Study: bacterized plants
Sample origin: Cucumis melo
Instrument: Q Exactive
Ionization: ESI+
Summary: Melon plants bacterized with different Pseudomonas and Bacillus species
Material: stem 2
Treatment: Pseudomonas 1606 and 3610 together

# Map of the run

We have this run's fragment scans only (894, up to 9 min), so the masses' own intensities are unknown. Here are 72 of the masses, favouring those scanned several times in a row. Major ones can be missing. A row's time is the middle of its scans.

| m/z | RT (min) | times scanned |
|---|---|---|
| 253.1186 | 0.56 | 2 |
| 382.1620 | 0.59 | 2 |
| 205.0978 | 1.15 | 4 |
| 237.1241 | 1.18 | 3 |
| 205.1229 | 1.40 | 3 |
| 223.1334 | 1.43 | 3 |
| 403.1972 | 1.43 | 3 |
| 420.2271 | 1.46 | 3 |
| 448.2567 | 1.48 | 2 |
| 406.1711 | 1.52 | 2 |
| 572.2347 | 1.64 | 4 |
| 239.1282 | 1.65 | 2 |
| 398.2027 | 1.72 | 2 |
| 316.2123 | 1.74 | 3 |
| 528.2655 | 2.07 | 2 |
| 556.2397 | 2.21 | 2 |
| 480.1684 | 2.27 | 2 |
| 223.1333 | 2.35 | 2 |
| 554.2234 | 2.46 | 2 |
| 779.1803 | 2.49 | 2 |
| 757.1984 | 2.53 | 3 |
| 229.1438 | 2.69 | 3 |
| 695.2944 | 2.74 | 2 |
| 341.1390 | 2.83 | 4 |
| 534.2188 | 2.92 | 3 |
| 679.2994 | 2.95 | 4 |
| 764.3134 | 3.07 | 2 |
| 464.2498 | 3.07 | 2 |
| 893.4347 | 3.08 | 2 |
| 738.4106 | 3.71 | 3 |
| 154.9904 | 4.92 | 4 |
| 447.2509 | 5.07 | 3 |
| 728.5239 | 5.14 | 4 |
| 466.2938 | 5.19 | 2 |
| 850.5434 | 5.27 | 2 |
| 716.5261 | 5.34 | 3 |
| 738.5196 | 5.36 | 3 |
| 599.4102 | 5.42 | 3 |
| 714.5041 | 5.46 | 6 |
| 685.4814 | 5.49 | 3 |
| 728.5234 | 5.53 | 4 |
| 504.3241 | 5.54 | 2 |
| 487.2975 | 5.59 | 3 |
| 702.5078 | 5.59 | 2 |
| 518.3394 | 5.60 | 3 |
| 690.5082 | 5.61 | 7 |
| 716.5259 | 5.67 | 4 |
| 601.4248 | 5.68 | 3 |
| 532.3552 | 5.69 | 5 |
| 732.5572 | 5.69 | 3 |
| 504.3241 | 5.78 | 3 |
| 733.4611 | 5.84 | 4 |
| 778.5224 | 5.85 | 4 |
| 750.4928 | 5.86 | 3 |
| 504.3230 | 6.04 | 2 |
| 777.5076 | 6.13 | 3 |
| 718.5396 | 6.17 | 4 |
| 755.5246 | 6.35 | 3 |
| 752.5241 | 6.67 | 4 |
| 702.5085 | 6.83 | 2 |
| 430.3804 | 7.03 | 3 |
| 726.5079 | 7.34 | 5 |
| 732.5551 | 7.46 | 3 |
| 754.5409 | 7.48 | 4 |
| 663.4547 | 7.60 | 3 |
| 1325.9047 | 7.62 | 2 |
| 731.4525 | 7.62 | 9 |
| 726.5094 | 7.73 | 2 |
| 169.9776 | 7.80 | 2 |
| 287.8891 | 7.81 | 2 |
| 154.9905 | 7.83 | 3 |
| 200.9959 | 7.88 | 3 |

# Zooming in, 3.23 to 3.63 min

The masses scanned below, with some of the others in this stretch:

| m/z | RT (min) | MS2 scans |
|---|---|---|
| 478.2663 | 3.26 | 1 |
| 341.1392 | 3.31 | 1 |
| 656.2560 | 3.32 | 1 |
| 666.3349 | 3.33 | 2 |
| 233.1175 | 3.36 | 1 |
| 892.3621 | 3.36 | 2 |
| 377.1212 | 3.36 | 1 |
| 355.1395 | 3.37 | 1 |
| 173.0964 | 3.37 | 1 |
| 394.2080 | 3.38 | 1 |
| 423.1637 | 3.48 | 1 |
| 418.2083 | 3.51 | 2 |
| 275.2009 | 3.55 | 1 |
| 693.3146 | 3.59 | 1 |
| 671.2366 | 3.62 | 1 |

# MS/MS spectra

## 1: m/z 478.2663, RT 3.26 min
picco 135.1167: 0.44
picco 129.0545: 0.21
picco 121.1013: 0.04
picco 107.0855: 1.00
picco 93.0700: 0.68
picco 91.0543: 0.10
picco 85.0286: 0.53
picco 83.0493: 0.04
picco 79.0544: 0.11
C22H40NO10+; most likely C22H36O10 as [M+NH4]+. No structure assigned. This scan alone may not settle the call. Estimated probability 0.88.
Peak assignments:
- 79.0544 = C6H7+
- 83.0493 = C5H7O+
- 85.0286 = C4H5O2+
- 91.0543 = C7H7+
- 93.0700 = C7H9+
- 107.0855 = C8H11+
- 121.1013 = C9H13+
- 129.0545 = C6H9O3+
- 135.1167 = C10H15+

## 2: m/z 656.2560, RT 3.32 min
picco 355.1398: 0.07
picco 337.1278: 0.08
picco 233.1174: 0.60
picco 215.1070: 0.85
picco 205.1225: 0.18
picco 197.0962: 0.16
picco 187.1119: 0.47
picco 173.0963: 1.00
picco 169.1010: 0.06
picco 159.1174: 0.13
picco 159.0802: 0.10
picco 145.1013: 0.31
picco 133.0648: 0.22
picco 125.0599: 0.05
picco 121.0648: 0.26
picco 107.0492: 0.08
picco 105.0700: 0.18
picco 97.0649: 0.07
Tentative formulas, best first: C30H42NO15+ 0.82. The first would be C30H38O15 as [M+NH4]+. Under C30H42NO15+: fragment formulas: 355.1398 C17H23O8+, 337.1278 C17H21O7+, 233.1174 C14H17O3+, 215.1070 C14H15O2+, 205.1225 C13H17O2+, 197.0962 C14H13O+, 187.1119 C13H15O+, 173.0963 C12H13O+, 169.1010 C13H13+, 159.1174 C12H15+, 159.0802 C11H11O+, 145.1013 C11H13+, 133.0648 C9H9O+, 125.0599 C7H9O2+, 121.0648 C8H9O+, 107.0492 C7H7O+, 105.0700 C8H9+, 97.0649 C6H9O+.

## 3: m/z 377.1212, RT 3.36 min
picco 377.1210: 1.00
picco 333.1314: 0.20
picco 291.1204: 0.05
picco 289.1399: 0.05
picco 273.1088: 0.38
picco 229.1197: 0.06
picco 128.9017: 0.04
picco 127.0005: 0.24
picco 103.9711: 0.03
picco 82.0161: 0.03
C17H22NaO8+; most likely C17H22O8 as [M+Na]+. No structure assigned. Estimated probability 0.97.
Peak assignments:
- 127.0005 = C3H4NaO4+
- 229.1197 = C13H18NaO2+
- 291.1204 = C14H20NaO5+ loss of C3H2O3
- 333.1314 = C16H22NaO6+ loss of CO2
- 377.1210 = precursor

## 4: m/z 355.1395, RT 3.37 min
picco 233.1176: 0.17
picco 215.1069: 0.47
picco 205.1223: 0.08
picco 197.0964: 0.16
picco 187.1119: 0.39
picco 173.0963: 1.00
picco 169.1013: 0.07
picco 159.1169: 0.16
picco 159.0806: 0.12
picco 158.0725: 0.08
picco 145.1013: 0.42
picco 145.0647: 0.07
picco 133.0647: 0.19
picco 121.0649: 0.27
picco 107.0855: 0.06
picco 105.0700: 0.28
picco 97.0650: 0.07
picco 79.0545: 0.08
Comes out with scan 3, and the two masses fit one molecule, C17H22O8, as [M+Na]+ there and [M+H]+ here. So this ion is probably C17H23O8+.
Peak assignments:
- 79.0545 = C6H7+
- 97.0650 = C6H9O+
- 105.0700 = C8H9+
- 107.0855 = C8H11+
- 121.0649 = C8H9O+
- 133.0647 = C9H9O+
- 145.0647 = C10H9O+
- 145.1013 = C11H13+
- 159.0806 = C11H11O+
- 159.1169 = C12H15+
- 169.1013 = C13H13+
- 173.0963 = C12H13O+
- 187.1119 = C13H15O+
- 197.0964 = C14H13O+
- 205.1223 = C13H17O2+
- 215.1069 = C14H15O2+
- 233.1176 = C14H17O3+

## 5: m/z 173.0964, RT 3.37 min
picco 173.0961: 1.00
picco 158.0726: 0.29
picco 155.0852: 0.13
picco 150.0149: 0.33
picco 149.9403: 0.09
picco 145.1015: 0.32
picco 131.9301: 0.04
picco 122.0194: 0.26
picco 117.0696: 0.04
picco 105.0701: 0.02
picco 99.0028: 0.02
Ion formula C12H13O+; adduct and structure open. Estimated probability 0.99.
Peak assignments:
- 105.0701 = C8H9+ loss of C4H4O
- 117.0696 = C9H9+ loss of C3H4O
- 145.1015 = C11H13+ loss of CO
- 155.0852 = C12H11+ loss of H2O
- 158.0726 = C11H10O+•
- 173.0961 = precursor

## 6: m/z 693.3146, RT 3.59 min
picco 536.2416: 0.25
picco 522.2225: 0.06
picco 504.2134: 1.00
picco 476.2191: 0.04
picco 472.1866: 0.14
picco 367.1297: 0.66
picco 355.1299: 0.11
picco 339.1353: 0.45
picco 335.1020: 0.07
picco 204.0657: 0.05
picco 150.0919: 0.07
Best ion formula, uncertain: C36H45N4O10+. Estimated probability 0.61.
Structure candidates for C36H44N4O10 [M+H]+, most likely first:
- COC(=O)CCc1c(C2c3[nH]c(Cc4[nH]c(C=O)c(C)c4CCO)c(C)c3C(=O)C2C(=O)OC)[nH]c(CC2NC(=O)C(C(O)CO)=C2C)c1C (in silico): 7%
- COC(=O)C1C(=O)c2c([nH]c(Cc3[nH]c(C=O)c(C)c3CCCO)c2C)C1c1[nH]c(CC2NC(=O)C(C(O)CO)=C2C)c(C)c1CCC(=O)O (in silico): 3%
- not listed: 90%
Peak assignments:
- 150.0919 = C9H12NO+
- 204.0657 = C11H10NO3+
- 335.1020 = C19H15N2O4+
- 339.1353 = C19H19N2O4+
- 355.1299 = C19H19N2O5+
- 367.1297 = C20H19N2O5+
- 472.1866 = C27H26N3O5+
- 476.2191 = C27H30N3O5+
- 504.2134 = C28H30N3O6+
- 522.2225 = C28H32N3O7+

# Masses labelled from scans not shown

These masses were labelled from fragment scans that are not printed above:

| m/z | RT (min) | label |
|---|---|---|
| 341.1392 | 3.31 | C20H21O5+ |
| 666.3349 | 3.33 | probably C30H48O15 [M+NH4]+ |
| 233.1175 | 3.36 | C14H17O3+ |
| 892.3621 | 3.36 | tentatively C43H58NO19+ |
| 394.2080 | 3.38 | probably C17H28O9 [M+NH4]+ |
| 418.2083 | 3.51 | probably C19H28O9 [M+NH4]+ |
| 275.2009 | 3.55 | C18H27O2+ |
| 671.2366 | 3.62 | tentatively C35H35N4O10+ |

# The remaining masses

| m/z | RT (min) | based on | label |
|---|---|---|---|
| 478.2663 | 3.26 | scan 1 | probably C22H36O10 [M+NH4]+ |
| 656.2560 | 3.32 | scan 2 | unknown |
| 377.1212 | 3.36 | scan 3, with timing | probably [M+Na]+ of the molecule that gives 355.1395 (C17H22O8) |
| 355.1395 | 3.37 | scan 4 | probably C17H22O8 [M+H]+ |
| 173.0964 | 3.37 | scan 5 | C12H13O+ |
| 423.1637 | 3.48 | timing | probably [M+Na]+ of the molecule that gives 418.2083 (C19H28O9) |
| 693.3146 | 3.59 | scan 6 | tentatively C36H45N4O10+ |

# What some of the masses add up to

- At 3.37 min, 2 masses probably come from one molecule, C17H22O8: 355.1395 [M+H]+ and 377.1212 [M+Na]+.
- At 3.51 min, 2 masses probably come from one molecule, C19H28O9: 418.2083 [M+NH4]+ and 423.1637 [M+Na]+.